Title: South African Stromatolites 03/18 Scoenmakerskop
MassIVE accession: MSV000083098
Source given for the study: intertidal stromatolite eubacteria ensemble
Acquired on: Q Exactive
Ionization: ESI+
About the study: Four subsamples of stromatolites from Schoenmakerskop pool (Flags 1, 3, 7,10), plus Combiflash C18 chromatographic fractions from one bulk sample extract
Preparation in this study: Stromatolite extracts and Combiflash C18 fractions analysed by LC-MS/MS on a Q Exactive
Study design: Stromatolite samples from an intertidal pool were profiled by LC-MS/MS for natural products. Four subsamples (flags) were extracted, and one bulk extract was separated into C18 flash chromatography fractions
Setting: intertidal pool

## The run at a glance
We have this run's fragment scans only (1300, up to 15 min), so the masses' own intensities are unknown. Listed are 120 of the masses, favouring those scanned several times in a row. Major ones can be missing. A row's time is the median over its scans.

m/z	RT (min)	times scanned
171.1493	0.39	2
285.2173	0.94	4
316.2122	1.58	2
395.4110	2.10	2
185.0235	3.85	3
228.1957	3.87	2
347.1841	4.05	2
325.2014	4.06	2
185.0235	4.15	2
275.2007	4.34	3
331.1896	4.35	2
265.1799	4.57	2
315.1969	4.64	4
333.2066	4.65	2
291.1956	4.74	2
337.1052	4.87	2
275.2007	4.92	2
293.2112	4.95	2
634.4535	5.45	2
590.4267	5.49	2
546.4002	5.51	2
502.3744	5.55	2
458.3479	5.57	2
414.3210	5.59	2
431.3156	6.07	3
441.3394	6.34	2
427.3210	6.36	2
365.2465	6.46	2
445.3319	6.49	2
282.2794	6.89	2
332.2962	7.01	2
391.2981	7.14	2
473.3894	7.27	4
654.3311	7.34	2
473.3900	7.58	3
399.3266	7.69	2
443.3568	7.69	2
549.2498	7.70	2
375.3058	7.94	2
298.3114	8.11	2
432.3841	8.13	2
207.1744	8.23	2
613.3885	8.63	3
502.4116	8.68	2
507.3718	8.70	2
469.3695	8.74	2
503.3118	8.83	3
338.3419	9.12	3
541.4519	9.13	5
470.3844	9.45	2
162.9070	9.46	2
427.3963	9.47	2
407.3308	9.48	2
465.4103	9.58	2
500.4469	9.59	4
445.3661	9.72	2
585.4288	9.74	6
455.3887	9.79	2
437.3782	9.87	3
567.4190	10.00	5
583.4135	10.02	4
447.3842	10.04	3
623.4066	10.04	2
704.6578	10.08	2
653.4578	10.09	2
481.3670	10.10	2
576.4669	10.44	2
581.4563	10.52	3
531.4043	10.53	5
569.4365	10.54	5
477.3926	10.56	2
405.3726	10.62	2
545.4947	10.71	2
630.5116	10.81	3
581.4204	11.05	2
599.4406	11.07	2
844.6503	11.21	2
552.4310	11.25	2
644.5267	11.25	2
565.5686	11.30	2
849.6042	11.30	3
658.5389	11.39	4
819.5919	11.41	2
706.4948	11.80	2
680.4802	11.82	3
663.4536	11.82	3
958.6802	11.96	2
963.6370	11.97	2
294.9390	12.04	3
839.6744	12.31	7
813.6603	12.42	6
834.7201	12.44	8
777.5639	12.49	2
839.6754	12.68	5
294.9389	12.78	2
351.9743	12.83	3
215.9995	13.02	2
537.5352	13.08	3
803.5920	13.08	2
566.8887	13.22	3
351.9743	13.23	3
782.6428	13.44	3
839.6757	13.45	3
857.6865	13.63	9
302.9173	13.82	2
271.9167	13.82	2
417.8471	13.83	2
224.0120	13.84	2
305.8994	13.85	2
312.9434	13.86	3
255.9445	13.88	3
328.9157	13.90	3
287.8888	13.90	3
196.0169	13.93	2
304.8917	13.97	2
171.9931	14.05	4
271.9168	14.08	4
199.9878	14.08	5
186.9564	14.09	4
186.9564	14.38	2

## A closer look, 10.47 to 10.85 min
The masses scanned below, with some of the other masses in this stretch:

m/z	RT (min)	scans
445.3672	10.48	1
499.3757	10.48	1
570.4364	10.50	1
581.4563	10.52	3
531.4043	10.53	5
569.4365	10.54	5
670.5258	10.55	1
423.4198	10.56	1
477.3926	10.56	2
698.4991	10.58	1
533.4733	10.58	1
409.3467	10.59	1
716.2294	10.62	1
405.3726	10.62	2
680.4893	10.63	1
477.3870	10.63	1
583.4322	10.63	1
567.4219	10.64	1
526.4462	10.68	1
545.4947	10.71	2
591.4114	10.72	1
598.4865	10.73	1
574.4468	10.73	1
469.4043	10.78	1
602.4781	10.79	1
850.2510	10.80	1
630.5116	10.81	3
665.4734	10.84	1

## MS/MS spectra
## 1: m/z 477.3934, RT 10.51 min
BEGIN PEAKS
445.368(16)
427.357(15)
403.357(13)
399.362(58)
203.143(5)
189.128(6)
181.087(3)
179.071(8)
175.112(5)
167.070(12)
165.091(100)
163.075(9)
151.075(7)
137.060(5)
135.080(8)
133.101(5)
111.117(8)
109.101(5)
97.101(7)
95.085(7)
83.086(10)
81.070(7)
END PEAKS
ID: C30H53O4+; most likely C30H52O4 as [M+H]+. No structure assigned.
Annotated peaks:
- 445.368 = C29H49O3+ loss of CH4O
- 427.357 = C29H47O2+
- 403.357 = C27H47O2+ loss of C3H6O2
- 399.362 = C28H47O+ loss of C2H6O3
- 203.143 = C14H19O+
- 189.128 = C13H17O+
- 179.071 = C10H11O3+
- 175.112 = C12H15O+
- 167.070 = C9H11O3+
- 165.091 = C10H13O2+
- 163.075 = C10H11O2+
- 151.075 = C9H11O2+
- 137.060 = C8H9O2+
- 135.080 = C9H11O+
- 133.101 = C10H13+
- 111.117 = C8H15+
- 109.101 = C8H13+
- 97.101 = C7H13+
- 95.085 = C7H11+
- 83.086 = C6H11+
- 81.070 = C6H9+

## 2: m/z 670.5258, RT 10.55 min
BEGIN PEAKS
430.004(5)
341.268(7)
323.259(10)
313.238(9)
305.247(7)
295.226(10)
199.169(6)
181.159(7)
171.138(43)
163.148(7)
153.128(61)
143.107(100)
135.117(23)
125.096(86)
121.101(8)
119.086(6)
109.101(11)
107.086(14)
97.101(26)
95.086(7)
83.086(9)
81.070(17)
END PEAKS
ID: C38H72NO8+; most likely C38H68O8 as [M+NH4]+. No structure assigned.
Annotated peaks:
- 341.268 = C20H37O4+
- 323.259 = C20H35O3+
- 313.238 = C18H33O4+
- 305.247 = C20H33O2+
- 295.226 = C18H31O3+
- 199.169 = C12H23O2+
- 181.159 = C12H21O+
- 171.138 = C10H19O2+
- 163.148 = C12H19+
- 153.128 = C10H17O+
- 143.107 = C8H15O2+
- 135.117 = C10H15+
- 125.096 = C8H13O+
- 121.101 = C9H13+
- 119.086 = C9H11+
- 109.101 = C8H13+
- 107.086 = C8H11+
- 97.101 = C7H13+
- 95.086 = C7H11+
- 83.086 = C6H11+
- 81.070 = C6H9+

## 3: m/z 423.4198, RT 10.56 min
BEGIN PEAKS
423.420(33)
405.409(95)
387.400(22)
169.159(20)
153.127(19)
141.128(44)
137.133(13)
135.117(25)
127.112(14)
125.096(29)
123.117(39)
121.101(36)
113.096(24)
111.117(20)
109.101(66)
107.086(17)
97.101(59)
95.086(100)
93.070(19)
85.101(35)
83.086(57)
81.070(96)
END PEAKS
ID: C28H55O2+; most likely C28H54O2 as [M+H]+. No structure assigned.
Annotated peaks:
- 423.420 = C28H55O2+ precursor
- 405.409 = C28H53O+ loss of H2O
- 387.400 = C28H51+ loss of 2 H2O
- 169.159 = C11H21O+
- 153.127 = C10H17O+
- 141.128 = C9H17O+
- 137.133 = C10H17+
- 135.117 = C10H15+
- 127.112 = C8H15O+
- 125.096 = C8H13O+
- 123.117 = C9H15+
- 121.101 = C9H13+
- 113.096 = C7H13O+
- 111.117 = C8H15+
- 109.101 = C8H13+
- 107.086 = C8H11+
- 97.101 = C7H13+
- 95.086 = C7H11+
- 93.070 = C7H9+
- 85.101 = C6H13+
- 83.086 = C6H11+
- 81.070 = C6H9+

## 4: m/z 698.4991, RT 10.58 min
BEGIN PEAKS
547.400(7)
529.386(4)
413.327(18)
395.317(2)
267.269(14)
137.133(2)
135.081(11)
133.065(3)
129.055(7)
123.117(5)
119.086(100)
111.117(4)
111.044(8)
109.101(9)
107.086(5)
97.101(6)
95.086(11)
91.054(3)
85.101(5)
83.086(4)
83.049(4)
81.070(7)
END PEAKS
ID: Tentatively CCCCCCCCCCCCCCCCCC(=O)OCC(O)C1OC(c2ccc(C)c(C)c2)OC2COC(c3ccc(C)c(C)c3)OC21 or a related isomer (C42H64O7, [M+NH4]+).
Annotated peaks:
- 547.400 = C33H55O6+
- 413.327 = C24H45O5+
- 267.269 = C18H35O+
- 135.081 = C9H11O+
- 129.055 = C6H9O3+
- 123.117 = C9H15+
- 119.086 = C9H11+
- 111.044 = C6H7O2+
- 109.101 = C8H13+
- 107.086 = C8H11+
- 97.101 = C7H13+
- 95.086 = C7H11+
- 85.101 = C6H13+
- 83.086 = C6H11+
- 81.070 = C6H9+

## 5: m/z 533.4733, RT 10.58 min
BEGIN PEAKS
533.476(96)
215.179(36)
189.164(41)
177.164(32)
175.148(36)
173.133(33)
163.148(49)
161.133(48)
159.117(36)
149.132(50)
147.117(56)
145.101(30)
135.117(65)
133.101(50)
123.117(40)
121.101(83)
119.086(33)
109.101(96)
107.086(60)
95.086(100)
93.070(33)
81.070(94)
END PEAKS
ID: Ranked ion formulas (unconfirmed): C38H61O+ 0.89. Under C38H61O+: fragment formulas: 215.179 C16H23+, 189.164 C14H21+, 177.164 C13H21+, 175.148 C13H19+, 173.133 C13H17+, 163.148 C12H19+, 161.133 C12H17+, 159.117 C12H15+, 149.132 C11H17+, 147.117 C11H15+, 145.101 C11H13+, 135.117 C10H15+, 133.101 C10H13+, 123.117 C9H15+, 121.101 C9H13+, 119.086 C9H11+, 109.101 C8H13+, 107.086 C8H11+, 95.086 C7H11+, 93.070 C7H9+, 81.070 C6H9+. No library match.

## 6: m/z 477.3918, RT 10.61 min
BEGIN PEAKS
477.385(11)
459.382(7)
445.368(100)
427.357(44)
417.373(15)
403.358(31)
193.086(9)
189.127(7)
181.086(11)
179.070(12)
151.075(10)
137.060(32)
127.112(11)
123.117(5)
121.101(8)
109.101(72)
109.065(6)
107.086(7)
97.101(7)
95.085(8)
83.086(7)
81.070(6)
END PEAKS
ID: C30H53O4+; most likely C30H52O4 as [M+H]+. No structure assigned.
Annotated peaks:
- 459.382 = C30H51O3+ loss of H2O
- 445.368 = C29H49O3+ loss of CH4O
- 427.357 = C29H47O2+
- 417.373 = C28H49O2+ loss of C2H4O2
- 403.358 = C27H47O2+ loss of C3H6O2
- 193.086 = C11H13O3+
- 189.127 = C13H17O+
- 181.086 = C10H13O3+
- 179.070 = C10H11O3+
- 151.075 = C9H11O2+
- 137.060 = C8H9O2+
- 127.112 = C8H15O+
- 123.117 = C9H15+
- 121.101 = C9H13+
- 109.101 = C8H13+
- 109.065 = C7H9O+
- 107.086 = C8H11+
- 97.101 = C7H13+
- 95.085 = C7H11+
- 83.086 = C6H11+
- 81.070 = C6H9+

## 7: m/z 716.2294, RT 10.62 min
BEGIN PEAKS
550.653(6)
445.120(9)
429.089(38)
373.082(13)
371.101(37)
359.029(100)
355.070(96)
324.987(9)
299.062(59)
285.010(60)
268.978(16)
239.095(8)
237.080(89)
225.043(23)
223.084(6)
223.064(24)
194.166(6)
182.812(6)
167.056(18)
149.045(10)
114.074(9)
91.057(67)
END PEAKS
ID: Likely siloxane background ion.

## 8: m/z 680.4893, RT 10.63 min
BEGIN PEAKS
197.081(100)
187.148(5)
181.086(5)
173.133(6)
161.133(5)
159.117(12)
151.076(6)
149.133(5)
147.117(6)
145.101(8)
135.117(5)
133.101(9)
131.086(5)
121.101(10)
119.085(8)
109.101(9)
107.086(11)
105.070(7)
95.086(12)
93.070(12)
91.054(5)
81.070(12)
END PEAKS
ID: Tentative composition C42H66NO6+.
Annotated peaks:
- 197.081 = C10H13O4+
- 187.148 = C14H19+
- 181.086 = C10H13O3+
- 173.133 = C13H17+
- 161.133 = C12H17+
- 159.117 = C12H15+
- 151.076 = C9H11O2+
- 149.133 = C11H17+
- 147.117 = C11H15+
- 145.101 = C11H13+
- 135.117 = C10H15+
- 133.101 = C10H13+
- 131.086 = C10H11+
- 121.101 = C9H13+
- 119.085 = C9H11+
- 109.101 = C8H13+
- 107.086 = C8H11+
- 105.070 = C8H9+
- 95.086 = C7H11+
- 93.070 = C7H9+
- 91.054 = C7H7+
- 81.070 = C6H9+

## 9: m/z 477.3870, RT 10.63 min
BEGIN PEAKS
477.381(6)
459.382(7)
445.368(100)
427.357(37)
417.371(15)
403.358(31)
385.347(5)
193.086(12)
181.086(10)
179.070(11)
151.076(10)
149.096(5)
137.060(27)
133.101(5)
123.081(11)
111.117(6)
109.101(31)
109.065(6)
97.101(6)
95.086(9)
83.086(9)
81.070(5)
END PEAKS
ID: By mass alone: 149.096 C10H13O+, 133.101 C10H13+, 123.081 C8H11O+, 111.117 C8H15+, 109.101 C8H13+, 109.065 C7H9O+, 97.101 C7H13+, 95.086 C7H11+, 83.086 C6H11+, 81.070 C6H9+. No formula scored well. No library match.

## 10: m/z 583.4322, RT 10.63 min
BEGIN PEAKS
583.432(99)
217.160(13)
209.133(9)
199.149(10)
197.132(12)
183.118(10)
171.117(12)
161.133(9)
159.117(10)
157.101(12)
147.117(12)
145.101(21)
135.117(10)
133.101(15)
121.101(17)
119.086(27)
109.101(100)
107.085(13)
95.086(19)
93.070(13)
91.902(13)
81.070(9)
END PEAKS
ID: By mass alone: 171.117 C13H15+, 161.133 C12H17+, 159.117 C12H15+, 157.101 C12H13+, 147.117 C11H15+, 145.101 C11H13+, 135.117 C10H15+, 133.101 C10H13+, 121.101 C9H13+, 119.086 C9H11+, 109.101 C8H13+, 107.085 C8H11+, 95.086 C7H11+, 93.070 C7H9+, 81.070 C6H9+. Ranked ion formulas (unconfirmed): C32H59N2O7+ 0.50. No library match.

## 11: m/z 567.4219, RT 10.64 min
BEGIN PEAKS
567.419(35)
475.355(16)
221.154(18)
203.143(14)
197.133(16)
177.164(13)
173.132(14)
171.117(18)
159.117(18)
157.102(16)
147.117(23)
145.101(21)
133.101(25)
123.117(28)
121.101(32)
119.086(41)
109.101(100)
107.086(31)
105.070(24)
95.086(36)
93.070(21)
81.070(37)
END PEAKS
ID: C40H55O2+; most likely C40H54O2 as [M+H]+. No structure assigned. Class: Prenol lipids.
Annotated peaks:
- 567.419 = C40H55O2+ precursor
- 475.355 = C33H47O2+ loss of C7H8
- 221.154 = C14H21O2+
- 203.143 = C14H19O+
- 197.133 = C15H17+
- 177.164 = C13H21+
- 173.132 = C13H17+
- 171.117 = C13H15+
- 159.117 = C12H15+
- 157.102 = C12H13+
- 147.117 = C11H15+
- 145.101 = C11H13+
- 133.101 = C10H13+
- 123.117 = C9H15+
- 121.101 = C9H13+
- 119.086 = C9H11+
- 109.101 = C8H13+
- 107.086 = C8H11+
- 105.070 = C8H9+
- 95.086 = C7H11+
- 93.070 = C7H9+
- 81.070 = C6H9+

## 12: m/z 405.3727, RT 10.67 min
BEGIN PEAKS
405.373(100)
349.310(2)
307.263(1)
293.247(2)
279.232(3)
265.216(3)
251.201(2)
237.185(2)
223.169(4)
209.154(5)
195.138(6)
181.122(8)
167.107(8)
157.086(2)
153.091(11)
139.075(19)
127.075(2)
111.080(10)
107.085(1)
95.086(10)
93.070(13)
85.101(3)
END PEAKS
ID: The ion is best explained as C27H49O2+.
Annotated peaks:
- 405.373 = C27H49O2+ precursor
- 349.310 = C23H41O2+ loss of C4H8
- 307.263 = C20H35O2+ loss of C7H14
- 293.247 = C19H33O2+
- 279.232 = C18H31O2+
- 265.216 = C17H29O2+
- 251.201 = C16H27O2+
- 237.185 = C15H25O2+
- 223.169 = C14H23O2+
- 209.154 = C13H21O2+
- 195.138 = C12H19O2+
- 181.122 = C11H17O2+
- 167.107 = C10H15O2+
- 153.091 = C9H13O2+
- 139.075 = C8H11O2+
- 127.075 = C7H11O2+
- 111.080 = C7H11O+
- 107.085 = C8H11+
- 95.086 = C7H11+
- 93.070 = C7H9+
- 85.101 = C6H13+

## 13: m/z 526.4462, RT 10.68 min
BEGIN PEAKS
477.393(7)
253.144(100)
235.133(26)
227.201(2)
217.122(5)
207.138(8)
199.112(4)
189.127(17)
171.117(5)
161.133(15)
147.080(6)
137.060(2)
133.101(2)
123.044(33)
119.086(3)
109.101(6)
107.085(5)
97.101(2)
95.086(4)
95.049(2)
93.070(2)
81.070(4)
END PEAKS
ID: C31H60NO5+; most likely C31H56O5 as [M+NH4]+. No structure assigned. A better scan would help confirm this.
Annotated peaks:
- 477.393 = C30H53O4+
- 253.144 = C14H21O4+
- 235.133 = C14H19O3+
- 217.122 = C14H17O2+
- 207.138 = C13H19O2+
- 199.112 = C14H15O+
- 189.127 = C13H17O+
- 171.117 = C13H15+
- 161.133 = C12H17+
- 147.080 = C10H11O+
- 123.044 = C7H7O2+
- 109.101 = C8H13+
- 107.085 = C8H11+
Possible structures for C31H56O5 [M+NH4]+ (probability):
- bis(2-ethylhexyl) 2-[(E)-10-oxoundec-2-enyl]butanedioate, CCCCC(CC)COC(=O)CC(CC=CCCCCCCC(C)=O)C(=O)OCC(CC)CCCC: 13%
- none of these: 87%

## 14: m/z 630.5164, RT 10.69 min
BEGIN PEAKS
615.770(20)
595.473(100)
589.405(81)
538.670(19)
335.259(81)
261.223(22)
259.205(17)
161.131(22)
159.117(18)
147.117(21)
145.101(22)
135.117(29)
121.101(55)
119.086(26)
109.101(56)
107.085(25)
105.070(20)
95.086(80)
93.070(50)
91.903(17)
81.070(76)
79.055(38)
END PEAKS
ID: By mass alone: 159.117 C12H15+, 147.117 C11H15+, 145.101 C11H13+, 135.117 C10H15+, 121.101 C9H13+, 119.086 C9H11+, 109.101 C8H13+, 107.085 C8H11+, 105.070 C8H9+, 95.086 C7H11+, 93.070 C7H9+, 81.070 C6H9+, 79.055 C6H7+. No formula scored well. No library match.

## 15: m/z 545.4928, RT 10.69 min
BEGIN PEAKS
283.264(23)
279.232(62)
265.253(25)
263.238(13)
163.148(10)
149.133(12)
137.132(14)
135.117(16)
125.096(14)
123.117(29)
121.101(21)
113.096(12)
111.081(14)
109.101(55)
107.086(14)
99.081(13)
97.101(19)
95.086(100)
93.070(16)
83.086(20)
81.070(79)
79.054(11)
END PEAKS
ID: A weak lead: FA 36:3;O2, C36H66O4, [M+H-H2O]+.
Annotated peaks:
- 283.264 = C18H35O2+
- 279.232 = C18H31O2+
- 265.253 = C18H33O+
- 263.238 = C18H31O+
- 163.148 = C12H19+
- 149.133 = C11H17+
- 137.132 = C10H17+
- 135.117 = C10H15+
- 125.096 = C8H13O+
- 123.117 = C9H15+
- 121.101 = C9H13+
- 113.096 = C7H13O+
- 111.081 = C7H11O+
- 109.101 = C8H13+
- 107.086 = C8H11+
- 99.081 = C6H11O+
- 97.101 = C7H13+
- 95.086 = C7H11+
- 93.070 = C7H9+
- 83.086 = C6H11+
- 81.070 = C6H9+
- 79.054 = C6H7+

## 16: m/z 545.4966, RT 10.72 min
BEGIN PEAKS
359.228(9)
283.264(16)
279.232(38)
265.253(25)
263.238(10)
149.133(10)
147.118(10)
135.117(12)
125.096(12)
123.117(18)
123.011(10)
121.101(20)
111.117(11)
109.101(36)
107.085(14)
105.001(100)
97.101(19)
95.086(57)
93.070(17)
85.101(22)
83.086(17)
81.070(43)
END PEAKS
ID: The ion is C36H65O3+. Class: Fatty Acyls.
Annotated peaks:
- 283.264 = C18H35O2+
- 279.232 = C18H31O2+
- 265.253 = C18H33O+
- 263.238 = C18H31O+
- 149.133 = C11H17+
- 147.118 = C11H15+
- 135.117 = C10H15+
- 125.096 = C8H13O+
- 123.117 = C9H15+
- 121.101 = C9H13+
- 111.117 = C8H15+
- 109.101 = C8H13+
- 107.085 = C8H11+
- 97.101 = C7H13+
- 95.086 = C7H11+
- 93.070 = C7H9+
- 85.101 = C6H13+
- 83.086 = C6H11+
- 81.070 = C6H9+

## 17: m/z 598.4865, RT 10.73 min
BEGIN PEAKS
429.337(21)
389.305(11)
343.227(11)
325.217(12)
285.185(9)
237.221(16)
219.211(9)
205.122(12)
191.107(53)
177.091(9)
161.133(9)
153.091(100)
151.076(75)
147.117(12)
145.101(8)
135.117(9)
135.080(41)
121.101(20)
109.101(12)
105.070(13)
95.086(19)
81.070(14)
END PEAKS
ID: Tentative composition C38H64NO4+. A better scan would help confirm this.
Annotated peaks:
- 429.337 = C28H45O3+
- 389.305 = C25H41O3+
- 343.227 = C22H31O3+
- 325.217 = C22H29O2+
- 285.185 = C19H25O2+
- 237.221 = C16H29O+
- 219.211 = C16H27+
- 205.122 = C13H17O2+
- 191.107 = C12H15O2+
- 177.091 = C11H13O2+
- 161.133 = C12H17+
- 153.091 = C9H13O2+
- 151.076 = C9H11O2+
- 147.117 = C11H15+
- 145.101 = C11H13+
- 135.117 = C10H15+
- 135.080 = C9H11O+
- 121.101 = C9H13+
- 109.101 = C8H13+
- 105.070 = C8H9+
- 95.086 = C7H11+
- 81.070 = C6H9+

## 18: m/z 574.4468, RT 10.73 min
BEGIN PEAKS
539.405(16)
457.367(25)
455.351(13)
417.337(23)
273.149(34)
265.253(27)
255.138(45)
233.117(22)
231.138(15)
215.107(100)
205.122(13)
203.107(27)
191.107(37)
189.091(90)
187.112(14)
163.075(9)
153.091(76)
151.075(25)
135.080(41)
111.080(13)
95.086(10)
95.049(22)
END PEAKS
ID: C35H60NO5+ fits the precursor's mass; [M+NH4]+ of C35H56O5. Structure not assigned.
Annotated peaks:
- 457.367 = C30H49O3+
- 455.351 = C30H47O3+
- 417.337 = C27H45O3+
- 273.149 = C17H21O3+
- 265.253 = C18H33O+
- 255.138 = C17H19O2+
- 233.117 = C14H17O3+
- 231.138 = C15H19O2+
- 215.107 = C14H15O2+
- 205.122 = C13H17O2+
- 203.107 = C13H15O2+
- 191.107 = C12H15O2+
- 189.091 = C12H13O2+
- 187.112 = C13H15O+
- 163.075 = C10H11O2+
- 153.091 = C9H13O2+
- 151.075 = C9H11O2+
- 135.080 = C9H11O+
- 111.080 = C7H11O+
- 95.086 = C7H11+
- 95.049 = C6H7O+

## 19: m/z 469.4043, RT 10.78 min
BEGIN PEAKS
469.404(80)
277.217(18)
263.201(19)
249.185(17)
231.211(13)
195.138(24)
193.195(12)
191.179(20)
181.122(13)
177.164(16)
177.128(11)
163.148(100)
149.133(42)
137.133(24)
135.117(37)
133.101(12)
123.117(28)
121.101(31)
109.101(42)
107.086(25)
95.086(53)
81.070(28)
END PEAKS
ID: C32H53O2+; most likely C32H52O2 as [M+H]+. No structure assigned. Class: Prenol lipids.
Annotated peaks:
- 469.404 = C32H53O2+ precursor
- 277.217 = C18H29O2+
- 263.201 = C17H27O2+
- 249.185 = C16H25O2+
- 231.211 = C17H27+
- 195.138 = C12H19O2+
- 193.195 = C14H25+
- 191.179 = C14H23+
- 181.122 = C11H17O2+
- 177.164 = C13H21+
- 177.128 = C12H17O+
- 163.148 = C12H19+
- 149.133 = C11H17+
- 137.133 = C10H17+
- 135.117 = C10H15+
- 133.101 = C10H13+
- 123.117 = C9H15+
- 121.101 = C9H13+
- 109.101 = C8H13+
- 107.086 = C8H11+
- 95.086 = C7H11+
- 81.070 = C6H9+

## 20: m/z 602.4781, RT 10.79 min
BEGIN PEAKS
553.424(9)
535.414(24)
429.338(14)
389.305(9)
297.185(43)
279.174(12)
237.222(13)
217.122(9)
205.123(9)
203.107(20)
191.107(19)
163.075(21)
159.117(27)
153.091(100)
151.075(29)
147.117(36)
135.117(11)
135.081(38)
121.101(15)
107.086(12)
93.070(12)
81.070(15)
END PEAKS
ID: C37H64NO5+; most likely C37H60O5 as [M+NH4]+. No structure assigned.
Annotated peaks:
- 553.424 = C36H57O4+
- 535.414 = C36H55O3+
- 429.338 = C28H45O3+
- 389.305 = C25H41O3+
- 297.185 = C20H25O2+
- 279.174 = C20H23O+
- 237.222 = C16H29O+
- 217.122 = C14H17O2+
- 205.123 = C13H17O2+
- 203.107 = C13H15O2+
- 191.107 = C12H15O2+
- 163.075 = C10H11O2+
- 159.117 = C12H15+
- 153.091 = C9H13O2+
- 151.075 = C9H11O2+
- 147.117 = C11H15+
- 135.117 = C10H15+
- 135.081 = C9H11O+
- 121.101 = C9H13+
- 107.086 = C8H11+
- 93.070 = C7H9+
- 81.070 = C6H9+

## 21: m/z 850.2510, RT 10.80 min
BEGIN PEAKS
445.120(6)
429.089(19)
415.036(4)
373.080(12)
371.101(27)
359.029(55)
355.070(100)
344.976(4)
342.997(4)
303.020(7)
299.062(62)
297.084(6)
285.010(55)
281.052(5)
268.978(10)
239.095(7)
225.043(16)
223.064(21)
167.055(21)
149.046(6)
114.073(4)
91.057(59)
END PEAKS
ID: Likely siloxane background ion.

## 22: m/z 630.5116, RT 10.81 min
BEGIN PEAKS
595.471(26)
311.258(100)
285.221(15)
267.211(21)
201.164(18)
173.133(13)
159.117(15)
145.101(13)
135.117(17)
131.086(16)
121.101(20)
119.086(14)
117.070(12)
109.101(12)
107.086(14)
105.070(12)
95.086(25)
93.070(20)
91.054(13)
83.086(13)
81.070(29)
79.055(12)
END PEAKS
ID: [M+NH4]+ of DG 16:1_20:5, C39H64O5 (rule-based lipid annotation).
Annotated peaks:
- 595.471 = C39H63O4+ loss of H2O + NH3
- 311.258 = C19H35O3+
- 285.221 = C20H29O+
- 267.211 = C20H27+
- 201.164 = C15H21+
- 173.133 = C13H17+
- 159.117 = C12H15+
- 145.101 = C11H13+
- 135.117 = C10H15+
- 131.086 = C10H11+
- 121.101 = C9H13+
- 119.086 = C9H11+
- 117.070 = C9H9+
- 109.101 = C8H13+
- 107.086 = C8H11+
- 105.070 = C8H9+
- 95.086 = C7H11+
- 93.070 = C7H9+
- 91.054 = C7H7+
- 83.086 = C6H11+
- 81.070 = C6H9+
- 79.055 = C6H7+

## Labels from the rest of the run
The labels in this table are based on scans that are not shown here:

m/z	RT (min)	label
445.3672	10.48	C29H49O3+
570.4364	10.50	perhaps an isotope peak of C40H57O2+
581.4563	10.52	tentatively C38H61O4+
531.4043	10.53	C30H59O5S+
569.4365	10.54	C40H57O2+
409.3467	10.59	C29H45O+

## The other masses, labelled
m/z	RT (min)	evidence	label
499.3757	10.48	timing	probably [M+Na]+ of the molecule that gives 477.3926 (C30H52O4)
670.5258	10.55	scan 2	probably C38H68O8 [M+NH4]+
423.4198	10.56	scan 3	probably C28H54O2 [M+H]+
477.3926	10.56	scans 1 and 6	probably C30H52O4 [M+H]+
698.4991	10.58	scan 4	tentatively CCCCCCCCCCCCCCCCCC(=O)OCC(O)C1OC(c2ccc(C)c(C)c2)OC2COC(c3ccc(C)c(C)c3)OC21 or an isomer, C42H64O7 [M+NH4]+
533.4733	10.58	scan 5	unknown
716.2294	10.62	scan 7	probably a siloxane background ion
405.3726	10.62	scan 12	C27H49O2+
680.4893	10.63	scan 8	tentatively C42H66NO6+
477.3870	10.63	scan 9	unknown
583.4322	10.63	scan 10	unknown
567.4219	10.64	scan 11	probably C40H54O2 [M+H]+
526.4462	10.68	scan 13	probably C31H56O5 [M+NH4]+
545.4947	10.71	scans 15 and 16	tentatively FA 36:3;O2, C36H66O4 [M+H-H2O]+
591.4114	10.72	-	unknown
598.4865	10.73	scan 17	tentatively C38H64NO4+
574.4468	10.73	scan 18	probably C35H56O5 [M+NH4]+
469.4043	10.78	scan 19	probably C32H52O2 [M+H]+
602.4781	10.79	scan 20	probably C37H60O5 [M+NH4]+
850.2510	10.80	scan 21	probably a siloxane background ion
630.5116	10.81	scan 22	DG 16:1_20:5, C39H64O5 [M+NH4]+
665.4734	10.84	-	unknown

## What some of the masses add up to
- At 10.56 min, 2 masses probably come from one molecule, C30H52O4: 477.3926 [M+H]+ and 499.3757 [M+Na]+.